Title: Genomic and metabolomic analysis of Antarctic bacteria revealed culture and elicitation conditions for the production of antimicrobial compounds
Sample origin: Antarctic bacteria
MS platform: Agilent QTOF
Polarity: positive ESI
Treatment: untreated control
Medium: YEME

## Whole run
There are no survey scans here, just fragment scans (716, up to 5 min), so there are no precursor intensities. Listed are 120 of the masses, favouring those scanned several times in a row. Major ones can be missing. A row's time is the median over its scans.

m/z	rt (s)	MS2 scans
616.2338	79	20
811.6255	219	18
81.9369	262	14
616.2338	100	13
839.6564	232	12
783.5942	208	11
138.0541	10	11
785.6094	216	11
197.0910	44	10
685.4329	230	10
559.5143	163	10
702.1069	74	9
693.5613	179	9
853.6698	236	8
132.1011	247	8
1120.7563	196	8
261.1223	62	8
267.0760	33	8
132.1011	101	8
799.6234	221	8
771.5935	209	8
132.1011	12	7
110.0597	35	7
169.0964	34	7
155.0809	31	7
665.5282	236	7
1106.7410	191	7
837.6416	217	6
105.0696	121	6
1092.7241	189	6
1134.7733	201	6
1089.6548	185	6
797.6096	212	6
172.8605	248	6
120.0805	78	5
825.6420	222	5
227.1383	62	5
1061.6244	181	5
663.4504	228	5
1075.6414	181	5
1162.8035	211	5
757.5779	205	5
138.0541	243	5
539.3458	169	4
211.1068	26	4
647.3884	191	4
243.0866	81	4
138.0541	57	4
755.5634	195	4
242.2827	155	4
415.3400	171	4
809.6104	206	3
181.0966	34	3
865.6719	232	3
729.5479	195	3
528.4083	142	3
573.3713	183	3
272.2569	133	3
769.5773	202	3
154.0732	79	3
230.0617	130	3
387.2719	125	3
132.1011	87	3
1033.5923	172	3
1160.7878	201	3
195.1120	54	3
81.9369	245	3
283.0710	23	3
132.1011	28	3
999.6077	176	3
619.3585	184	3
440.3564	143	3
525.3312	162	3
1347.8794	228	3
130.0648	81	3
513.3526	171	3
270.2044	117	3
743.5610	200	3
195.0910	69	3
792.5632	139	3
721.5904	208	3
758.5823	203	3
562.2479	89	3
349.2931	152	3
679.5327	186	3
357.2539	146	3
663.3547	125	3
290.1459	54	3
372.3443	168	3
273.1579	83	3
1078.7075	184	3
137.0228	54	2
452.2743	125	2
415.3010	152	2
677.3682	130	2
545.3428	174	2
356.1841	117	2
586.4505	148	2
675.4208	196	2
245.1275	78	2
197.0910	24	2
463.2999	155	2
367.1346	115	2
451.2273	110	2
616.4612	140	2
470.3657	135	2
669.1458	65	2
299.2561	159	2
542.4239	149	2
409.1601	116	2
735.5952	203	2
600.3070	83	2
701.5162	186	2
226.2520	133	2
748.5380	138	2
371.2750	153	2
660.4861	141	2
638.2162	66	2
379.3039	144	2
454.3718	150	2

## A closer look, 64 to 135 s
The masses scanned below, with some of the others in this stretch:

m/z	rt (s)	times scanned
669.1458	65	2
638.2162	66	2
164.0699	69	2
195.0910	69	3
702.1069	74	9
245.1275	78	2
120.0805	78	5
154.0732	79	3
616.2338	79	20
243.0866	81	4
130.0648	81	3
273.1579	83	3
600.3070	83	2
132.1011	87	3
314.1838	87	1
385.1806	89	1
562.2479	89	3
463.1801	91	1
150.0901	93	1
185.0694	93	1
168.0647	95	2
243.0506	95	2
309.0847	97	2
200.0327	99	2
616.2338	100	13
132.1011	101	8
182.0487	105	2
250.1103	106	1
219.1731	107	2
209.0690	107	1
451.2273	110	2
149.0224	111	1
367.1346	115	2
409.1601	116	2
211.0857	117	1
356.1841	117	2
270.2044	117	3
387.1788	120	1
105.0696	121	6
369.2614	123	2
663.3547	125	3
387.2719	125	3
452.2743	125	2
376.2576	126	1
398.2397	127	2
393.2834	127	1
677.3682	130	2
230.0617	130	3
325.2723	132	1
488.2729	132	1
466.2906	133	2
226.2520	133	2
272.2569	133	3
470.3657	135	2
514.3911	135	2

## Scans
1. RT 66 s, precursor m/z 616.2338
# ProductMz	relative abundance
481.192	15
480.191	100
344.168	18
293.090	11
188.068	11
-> Ion C29H39NNaO12+, likely [M+Na]+ of C29H39NO12; structure open.
Ranked candidates for C29H39NO12 [M+Na]+: CC1CCC2(O)C3(C)CC4(O)OC2(C1OC(=O)CCC(=O)O)C1(O)C3(O)C(OC(=O)c2ccc[nH]2)C(O)(C(C)C)C41C: 50% | something else: 50%
Annotated peaks: 188.068: C9H11NNaO2+

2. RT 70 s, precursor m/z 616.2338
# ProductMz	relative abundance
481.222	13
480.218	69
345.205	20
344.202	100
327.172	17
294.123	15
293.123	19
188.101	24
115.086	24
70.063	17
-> Ion formula C27H34N7O10+; adduct and structure open. Class: Carboxylic acids and derivatives.
Annotated peaks: 70.063: C4H8N+ | 115.086: C5H11N2O+ | 294.123: C17H16N3O2+

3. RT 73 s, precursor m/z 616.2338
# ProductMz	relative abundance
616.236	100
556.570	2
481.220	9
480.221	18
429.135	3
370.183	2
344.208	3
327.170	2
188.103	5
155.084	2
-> Best ion formula, uncertain: C27H34N7O10+.
Ranked candidates for C27H33N7O10 [M+H]+: Heterobactin A, NC(=NCCCC(NC(=O)c1cccc(O)c1O)C(=O)NCC(=O)NC1CCCN(O)C1=O)NC(=O)c1cccc(O)c1O: 38% | something else: 62%
Annotated peaks: 155.084: C12H11+ | 188.103: C7H14N3O3+ | 616.236: C27H34N7O10+ precursor

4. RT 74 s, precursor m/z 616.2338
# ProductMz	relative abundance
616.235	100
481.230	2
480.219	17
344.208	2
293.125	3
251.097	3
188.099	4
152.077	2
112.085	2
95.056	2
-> Ion C27H34N7O10+, likely [M+H]+ of C27H33N7O10; structure open.
Ranked candidates for C27H33N7O10 [M+H]+: Heterobactin A, NC(=NCCCC(NC(=O)c1cccc(O)c1O)C(=O)NCC(=O)NC1CCCN(O)C1=O)NC(=O)c1cccc(O)c1O: 38% | something else: 62%
Annotated peaks: 251.097: C7H15N4O6+ | 616.235: C27H34N7O10+ precursor

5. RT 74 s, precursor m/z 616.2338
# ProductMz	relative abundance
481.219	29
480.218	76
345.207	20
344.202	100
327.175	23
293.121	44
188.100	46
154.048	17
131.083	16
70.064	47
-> Tentatively Heterobactin A, NC(=NCCCC(NC(=O)c1cccc(O)c1O)C(=O)NCC(=O)NC1CCCN(O)C1=O)NC(=O)c1cccc(O)c1O or a related isomer (C27H33N7O10, [M+H]+). Class: Carboxylic acids and derivatives. A better scan would help confirm this.
Annotated peaks: 70.064: C4H8N+

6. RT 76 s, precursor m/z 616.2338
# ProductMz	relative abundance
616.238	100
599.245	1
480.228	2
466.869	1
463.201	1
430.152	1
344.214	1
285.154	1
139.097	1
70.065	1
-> Best ion formula, uncertain: C27H34N7O10+. A better scan would help confirm this.

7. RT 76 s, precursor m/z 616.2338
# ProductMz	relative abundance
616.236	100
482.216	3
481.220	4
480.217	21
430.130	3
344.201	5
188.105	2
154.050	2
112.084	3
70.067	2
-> Ion C27H34N7O10+, likely [M+H]+ of C27H33N7O10; structure open. Class: Carboxylic acids and derivatives.
Ranked candidates for C27H33N7O10 [M+H]+: Heterobactin A, NC(=NCCCC(NC(=O)c1cccc(O)c1O)C(=O)NCC(=O)NC1CCCN(O)C1=O)NC(=O)c1cccc(O)c1O: 43% | NC(=NCCCC(NC(=O)c1ccccc1O)C(=O)NCC(=O)NC1CC(O)CN(O)C1=O)NC(=O)c1cccc(O)c1O (in silico): 4% | something else: 53%
Annotated peaks: 154.050: C7H8NO3+ | 188.105: C12H14NO+ | 616.236: C27H34N7O10+ precursor

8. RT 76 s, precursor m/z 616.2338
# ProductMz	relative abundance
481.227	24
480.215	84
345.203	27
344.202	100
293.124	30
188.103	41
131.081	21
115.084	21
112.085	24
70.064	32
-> [M+H]+ of C27H33N7O10; probably Heterobactin A, NC(=NCCCC(NC(=O)c1cccc(O)c1O)C(=O)NCC(=O)NC1CCCN(O)C1=O)NC(=O)c1cccc(O)c1O or a near isomer. Class: Carboxylic acids and derivatives.
Annotated peaks: 70.064: C4H8N+ | 112.085: C5H10N3+ | 131.081: C5H11N2O2+ | 188.103: C7H14N3O3+

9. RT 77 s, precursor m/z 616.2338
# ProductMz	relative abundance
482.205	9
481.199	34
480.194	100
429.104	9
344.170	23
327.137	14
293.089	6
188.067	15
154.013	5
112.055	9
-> Best ion formula, uncertain: C27H34N7O10+. A better scan would help confirm this.
Ranked candidates for C27H33N7O10 [M+H]+: Heterobactin A, NC(=NCCCC(NC(=O)c1cccc(O)c1O)C(=O)NCC(=O)NC1CCCN(O)C1=O)NC(=O)c1cccc(O)c1O: 24% | something else: 76%
Annotated peaks: 154.013: C6H4NO4+

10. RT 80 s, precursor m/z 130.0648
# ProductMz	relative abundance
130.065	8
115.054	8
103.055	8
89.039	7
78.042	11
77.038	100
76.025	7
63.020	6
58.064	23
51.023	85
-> Ion formula C9H8N+; adduct and structure open.
Annotated peaks: 51.023: C4H3+ loss of C5H5N | 77.038: C6H5+ loss of C3H3N | 89.039: C7H5+ loss of C2H3N | 103.055: C8H7+ loss of HCN | 130.065: C9H8N+ precursor

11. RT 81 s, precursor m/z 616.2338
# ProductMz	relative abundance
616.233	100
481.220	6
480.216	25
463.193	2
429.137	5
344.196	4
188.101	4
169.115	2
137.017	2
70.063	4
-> Ion C27H34N7O10+, likely [M+H]+ of C27H33N7O10; structure open.
Ranked candidates for C27H33N7O10 [M+H]+: Heterobactin A, NC(=NCCCC(NC(=O)c1cccc(O)c1O)C(=O)NCC(=O)NC1CCCN(O)C1=O)NC(=O)c1cccc(O)c1O: 52% | something else: 48%
Annotated peaks: 188.101: C7H14N3O3+ | 344.196: C19H26N3O3+ | 616.233: C27H34N7O10+ precursor

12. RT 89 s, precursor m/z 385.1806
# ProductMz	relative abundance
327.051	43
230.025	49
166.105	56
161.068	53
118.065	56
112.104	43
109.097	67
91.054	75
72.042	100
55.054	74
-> Small ions: 118.065 C8H8N+, 91.054 C7H7+, 55.054 C4H7+.

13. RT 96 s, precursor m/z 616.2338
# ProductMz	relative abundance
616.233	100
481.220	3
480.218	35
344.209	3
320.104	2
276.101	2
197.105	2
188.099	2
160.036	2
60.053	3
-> Best ion formula, uncertain: C27H34N7O10+.
Ranked candidates for C27H33N7O10 [M+H]+: Heterobactin A, NC(=NCCCC(NC(=O)c1cccc(O)c1O)C(=O)NCC(=O)NC1CCCN(O)C1=O)NC(=O)c1cccc(O)c1O: 31% | something else: 69%

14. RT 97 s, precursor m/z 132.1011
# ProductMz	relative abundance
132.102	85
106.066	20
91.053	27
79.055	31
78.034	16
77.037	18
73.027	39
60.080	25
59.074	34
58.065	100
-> Ion formula C6H14NO2+; adduct and structure open.
Ranked candidates: (2-hydroxy-3-oxopropyl)-trimethylazanium, C[N+](C)(C)CC(O)C=O as [M]+: 18% | Beta-alanine betaine, C[N+](C)(C)CCC(=O)[O-] as [M+H]+: 14% | something else: 68%
Annotated peaks: 58.065: C3H8N+ loss of C3H6O2 | 60.080: C3H10N+ loss of C3H4O2 | 73.027: C3H5O2+ loss of C3H9N | 79.055: C6H7+ loss of 2 H2O + NH3 | 132.102: C6H14NO2+ precursor

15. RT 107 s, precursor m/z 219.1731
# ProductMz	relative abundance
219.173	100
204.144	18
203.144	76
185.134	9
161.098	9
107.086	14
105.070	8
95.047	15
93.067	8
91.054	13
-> Ion formula C15H23O+; adduct and structure open.
Annotated peaks: 91.054: C7H7+ loss of C8H16O | 95.047: C6H7O+ loss of C9H16 | 105.070: C8H9+ loss of C7H14O | 107.086: C8H11+ loss of C7H12O | 203.144: C14H19O+ loss of CH4 | 219.173: C15H23O+ precursor

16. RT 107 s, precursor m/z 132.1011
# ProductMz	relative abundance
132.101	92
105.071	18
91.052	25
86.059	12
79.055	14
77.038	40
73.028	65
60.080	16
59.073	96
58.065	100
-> Ion formula C6H14NO2+; adduct and structure open.
Ranked candidates: (2-hydroxy-3-oxopropyl)-trimethylazanium, C[N+](C)(C)CC(O)C=O as [M]+: 18% | Beta-alanine betaine, C[N+](C)(C)CCC(=O)[O-] as [M+H]+: 14% | something else: 68%
Annotated peaks: 58.065: C3H8N+ loss of C3H6O2 | 60.080: C3H10N+ loss of C3H4O2 | 73.028: C3H5O2+ loss of C3H9N | 79.055: C6H7+ loss of 2 H2O + NH3 | 86.059: C4H8NO+ loss of C2H6O | 132.101: C6H14NO2+ precursor

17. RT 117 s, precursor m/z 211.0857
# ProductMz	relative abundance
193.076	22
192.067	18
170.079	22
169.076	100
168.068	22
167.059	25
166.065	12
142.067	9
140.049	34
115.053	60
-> Ion C13H11N2O+, likely [M+H]+ of C13H10N2O; structure open.
Annotated peaks: 115.053: C9H7+ loss of C4H4N2O | 140.049: C10H6N+ loss of C3H5NO | 166.065: C12H8N+ loss of CH3NO | 167.059: C11H7N2+ loss of C2H4O | 169.076: C11H9N2+ loss of C2H2O | 193.076: C13H9N2+ loss of H2O

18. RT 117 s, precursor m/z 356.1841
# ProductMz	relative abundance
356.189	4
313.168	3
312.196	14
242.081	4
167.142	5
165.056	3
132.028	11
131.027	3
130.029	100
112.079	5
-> Best ion formula, uncertain: C21H26NO4+.
Annotated peaks: 132.028: C4H6NO4+ | 167.142: C11H19O+ loss of C10H7NO3 | 242.081: C14H12NO3+ loss of C7H14O | 312.196: C20H26NO2+ loss of CO2

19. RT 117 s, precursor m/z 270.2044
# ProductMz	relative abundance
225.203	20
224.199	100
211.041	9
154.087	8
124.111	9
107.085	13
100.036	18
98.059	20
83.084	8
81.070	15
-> Ion C15H28NO3+, likely [M+H]+ of C15H27NO3; structure open.
Annotated peaks: 81.070: C6H9+ loss of C9H19NO3 | 83.084: C6H11+ loss of C9H17NO3 | 98.059: C5H8NO+ loss of C10H20O2 | 107.085: C8H11+ loss of C7H17NO3 | 124.111: C8H14N+ loss of C7H14O3 | 154.087: C8H12NO2+ loss of C7H16O | 224.199: C14H26NO+ loss of CH2O2

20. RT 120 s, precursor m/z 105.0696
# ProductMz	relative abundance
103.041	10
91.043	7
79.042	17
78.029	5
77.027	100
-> Best ion formula, uncertain: C8H9+.

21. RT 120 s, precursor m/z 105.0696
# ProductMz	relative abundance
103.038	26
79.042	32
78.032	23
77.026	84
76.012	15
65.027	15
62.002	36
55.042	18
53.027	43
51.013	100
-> Ion formula C8H9+; adduct and structure open. A better scan would help confirm this. Some main peaks are unassigned, so the spectrum may be mixed.

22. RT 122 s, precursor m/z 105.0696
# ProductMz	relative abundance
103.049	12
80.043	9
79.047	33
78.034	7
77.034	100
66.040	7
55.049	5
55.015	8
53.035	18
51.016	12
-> Best ion formula, uncertain: C8H9+. A better scan would help confirm this. Some main peaks are unassigned, so the spectrum may be mixed.

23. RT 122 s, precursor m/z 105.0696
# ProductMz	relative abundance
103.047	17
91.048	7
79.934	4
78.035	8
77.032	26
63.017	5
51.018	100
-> Best ion formula, uncertain: C8H9+. A better scan would help confirm this. Some main peaks are unassigned, so the spectrum may be mixed.

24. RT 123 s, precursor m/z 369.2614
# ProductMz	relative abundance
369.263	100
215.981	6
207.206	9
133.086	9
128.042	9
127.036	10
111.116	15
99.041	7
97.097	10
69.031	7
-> Best ion formula, uncertain: C21H37O5+.

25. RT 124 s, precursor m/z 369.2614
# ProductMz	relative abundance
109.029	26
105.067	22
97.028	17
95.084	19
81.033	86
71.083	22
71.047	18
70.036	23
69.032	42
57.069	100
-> Ion formula C21H37O5+; adduct and structure open.
Annotated peaks: 57.069: C4H9+ | 69.032: C4H5O+ | 81.033: C5H5O+ | 95.084: C7H11+ | 97.028: C5H5O2+ | 109.029: C6H5O2+

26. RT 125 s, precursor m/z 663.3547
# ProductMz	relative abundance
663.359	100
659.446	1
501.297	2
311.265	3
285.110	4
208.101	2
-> Best ion formula, uncertain: C31H52N4NaO10+. This ion alone may not settle the call.

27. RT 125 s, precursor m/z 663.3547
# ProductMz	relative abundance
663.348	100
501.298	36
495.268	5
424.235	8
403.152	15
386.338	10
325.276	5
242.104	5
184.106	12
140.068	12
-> Best ion formula, uncertain: C31H52N4NaO10+. This ion alone may not settle the call.

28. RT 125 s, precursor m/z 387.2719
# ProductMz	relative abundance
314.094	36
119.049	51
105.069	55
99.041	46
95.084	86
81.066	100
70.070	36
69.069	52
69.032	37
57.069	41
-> Best ion formula, uncertain: C21H39O6+. Some main peaks are unassigned, so the spectrum may be mixed.

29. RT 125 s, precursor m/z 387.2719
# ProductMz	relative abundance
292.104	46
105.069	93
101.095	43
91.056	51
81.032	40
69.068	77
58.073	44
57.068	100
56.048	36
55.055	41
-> Best ion formula, uncertain: C21H39O6+.
Annotated peaks: 55.055: C4H7+ | 57.068: C4H9+ | 69.068: C5H9+ | 81.032: C5H5O+ | 101.095: C6H13O+ | 105.069: C8H9+

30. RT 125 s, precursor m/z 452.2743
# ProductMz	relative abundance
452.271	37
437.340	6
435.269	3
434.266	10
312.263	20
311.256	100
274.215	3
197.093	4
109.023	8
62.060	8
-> LPE 16:1, C21H42NO7P, [M+H]+; lysophosphatidylethanolamine by its class-specific fragments.
Annotated peaks: 62.060: C2H8NO+ | 197.093: C7H18O4P+ | 311.256: C19H35O3+ loss of C2H8NO4P | 434.266: C21H41NO6P+ loss of H2O | 452.271: C21H43NO7P+ precursor

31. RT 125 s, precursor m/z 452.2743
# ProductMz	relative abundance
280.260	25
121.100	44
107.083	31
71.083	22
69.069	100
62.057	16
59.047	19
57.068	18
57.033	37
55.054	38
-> Ion C21H43NO7P+, likely [M+H]+ of C21H42NO7P; structure open. A better scan would help confirm this.
Annotated peaks: 55.054: C4H7+ | 57.033: C3H5O+ | 69.069: C5H9+ | 121.100: C9H13+ | 280.260: C18H34NO+ loss of C3H9O6P

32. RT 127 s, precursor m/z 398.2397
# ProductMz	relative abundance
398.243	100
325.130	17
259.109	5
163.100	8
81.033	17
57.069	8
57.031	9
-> Ion C21H33N3NaO3+, likely [M+Na]+ of C21H33N3O3; structure open. This ion alone may not settle the call.
Annotated peaks: 57.069: C4H9+ | 81.033: C5H5O+ | 259.109: C14H15N2O3+ | 398.243: C21H33N3NaO3+ precursor

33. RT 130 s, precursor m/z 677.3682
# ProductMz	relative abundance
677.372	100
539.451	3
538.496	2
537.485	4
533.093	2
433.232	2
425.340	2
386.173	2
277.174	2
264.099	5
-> Not annotated.

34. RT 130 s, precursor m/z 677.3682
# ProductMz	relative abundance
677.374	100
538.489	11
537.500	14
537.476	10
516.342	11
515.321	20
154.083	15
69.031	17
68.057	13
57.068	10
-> Small ions: 57.068 C4H9+.

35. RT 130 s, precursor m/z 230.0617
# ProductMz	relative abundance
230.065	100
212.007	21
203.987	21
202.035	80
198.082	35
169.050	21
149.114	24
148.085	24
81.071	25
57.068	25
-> Small ions: 81.071 C6H9+.

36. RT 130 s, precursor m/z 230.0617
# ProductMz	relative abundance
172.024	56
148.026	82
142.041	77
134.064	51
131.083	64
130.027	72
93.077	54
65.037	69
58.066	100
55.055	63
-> Small ions: 58.066 C3H8N+, 55.055 C4H7+.

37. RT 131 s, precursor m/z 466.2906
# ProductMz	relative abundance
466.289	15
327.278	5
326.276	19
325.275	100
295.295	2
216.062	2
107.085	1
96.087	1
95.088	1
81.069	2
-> Lipid: LPE 17:1 (C22H44NO7P, [M+H]+).
Annotated peaks: 325.275: C20H37O3+ loss of C2H8NO4P | 466.289: C22H45NO7P+ precursor

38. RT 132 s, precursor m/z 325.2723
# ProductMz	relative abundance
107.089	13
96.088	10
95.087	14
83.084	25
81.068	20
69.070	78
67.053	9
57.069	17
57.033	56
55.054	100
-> Ion formula C20H37O3+; adduct and structure open.
Annotated peaks: 55.054: C4H7+ | 57.033: C3H5O+ | 57.069: C4H9+ | 67.053: C5H7+ | 69.070: C5H9+ | 81.068: C6H9+ | 83.084: C6H11+ | 95.087: C7H11+

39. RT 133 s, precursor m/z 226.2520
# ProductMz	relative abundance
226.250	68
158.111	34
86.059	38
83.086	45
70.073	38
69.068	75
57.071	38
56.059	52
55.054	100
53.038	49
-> Ion formula C15H32N+; adduct and structure open.
Annotated peaks: 53.038: C4H5+ | 55.054: C4H7+ loss of C11H25N | 69.068: C5H9+ loss of C10H23N | 83.086: C6H11+ loss of C9H21N | 226.250: C15H32N+ precursor

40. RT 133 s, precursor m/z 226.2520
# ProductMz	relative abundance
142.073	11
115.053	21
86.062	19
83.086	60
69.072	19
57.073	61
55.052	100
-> Ion formula C15H32N+; adduct and structure open. A better scan would help confirm this. Some main peaks are unassigned, so the spectrum may be mixed.

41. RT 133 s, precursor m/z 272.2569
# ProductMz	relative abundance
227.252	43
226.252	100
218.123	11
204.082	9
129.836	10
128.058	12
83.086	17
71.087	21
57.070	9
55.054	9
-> Ion formula C16H34NO2+; adduct and structure open. A better scan would help confirm this.
Annotated peaks: 55.054: C4H7+ | 57.070: C4H9+ | 83.086: C6H11+ loss of C10H23NO2 | 226.252: C15H32N+ loss of CH2O2

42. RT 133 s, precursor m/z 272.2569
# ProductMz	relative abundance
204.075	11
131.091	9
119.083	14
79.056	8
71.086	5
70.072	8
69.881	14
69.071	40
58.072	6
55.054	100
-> Ion formula C16H34NO2+; adduct and structure open.
Annotated peaks: 55.054: C4H7+ | 69.071: C5H9+ | 71.086: C5H11+

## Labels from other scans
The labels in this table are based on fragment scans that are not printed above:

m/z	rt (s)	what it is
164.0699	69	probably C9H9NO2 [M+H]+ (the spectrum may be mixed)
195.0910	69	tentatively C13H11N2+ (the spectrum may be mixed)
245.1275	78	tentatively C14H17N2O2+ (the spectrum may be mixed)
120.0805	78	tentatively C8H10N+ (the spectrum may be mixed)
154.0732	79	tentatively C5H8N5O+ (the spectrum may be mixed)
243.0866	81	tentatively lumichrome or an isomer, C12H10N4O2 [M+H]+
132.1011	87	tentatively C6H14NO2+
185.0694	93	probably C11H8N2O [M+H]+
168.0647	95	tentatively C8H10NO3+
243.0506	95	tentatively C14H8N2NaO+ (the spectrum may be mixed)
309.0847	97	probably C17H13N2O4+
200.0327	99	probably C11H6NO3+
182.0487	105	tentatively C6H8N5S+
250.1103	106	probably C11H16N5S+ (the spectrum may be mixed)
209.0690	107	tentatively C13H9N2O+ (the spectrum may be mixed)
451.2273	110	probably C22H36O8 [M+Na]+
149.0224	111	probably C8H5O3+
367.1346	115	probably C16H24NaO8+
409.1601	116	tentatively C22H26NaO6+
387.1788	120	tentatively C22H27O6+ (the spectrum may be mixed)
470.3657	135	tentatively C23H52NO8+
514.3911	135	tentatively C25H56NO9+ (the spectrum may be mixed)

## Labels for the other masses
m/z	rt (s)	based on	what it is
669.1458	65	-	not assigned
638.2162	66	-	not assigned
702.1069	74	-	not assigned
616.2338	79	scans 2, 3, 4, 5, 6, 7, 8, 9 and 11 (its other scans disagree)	likely Heterobactin A or an isomer, C27H33N7O10 [M+H]+
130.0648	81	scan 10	C9H8N+
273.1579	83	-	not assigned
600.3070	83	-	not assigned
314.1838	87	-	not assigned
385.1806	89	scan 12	not assigned
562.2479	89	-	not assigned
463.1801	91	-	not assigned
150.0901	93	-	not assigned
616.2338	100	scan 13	tentatively C27H34N7O10+
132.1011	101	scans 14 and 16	C6H14NO2+
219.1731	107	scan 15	C15H23O+
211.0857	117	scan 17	probably C13H10N2O [M+H]+
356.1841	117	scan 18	tentatively C21H26NO4+
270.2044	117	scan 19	probably C15H27NO3 [M+H]+
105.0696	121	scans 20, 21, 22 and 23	tentatively C8H9+
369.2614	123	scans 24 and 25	tentatively C21H37O5+
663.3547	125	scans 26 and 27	tentatively C31H52N4NaO10+
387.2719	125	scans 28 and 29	tentatively C21H39O6+ (the spectrum may be mixed)
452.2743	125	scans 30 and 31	LPE 16:1, C21H42NO7P [M+H]+
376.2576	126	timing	probably [M+H]+ of the molecule that gives 398.2397 (C21H33N3O3)
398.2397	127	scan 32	probably C21H33N3O3 [M+Na]+
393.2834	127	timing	probably [M+NH4]+ of the molecule that gives 398.2397 (C21H33N3O3)
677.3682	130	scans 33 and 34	not assigned
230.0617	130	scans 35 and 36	not assigned
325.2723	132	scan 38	C20H37O3+
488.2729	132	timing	probably [M+Na]+ of the molecule that gives 466.2906 (LPE 17:1)
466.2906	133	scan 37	LPE 17:1, C22H44NO7P [M+H]+
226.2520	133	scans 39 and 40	C15H32N+
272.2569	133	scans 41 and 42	probably C16H34NO2+

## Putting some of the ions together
- At 127 s, 3 masses probably come from one molecule, C21H33N3O3: 398.2397 [M+Na]+, 376.2576 [M+H]+ and 393.2834 [M+NH4]+.
- At 133 s, 2 masses probably come from one molecule, LPE 17:1 (C22H44NO7P): 466.2906 [M+H]+ and 488.2729 [M+Na]+.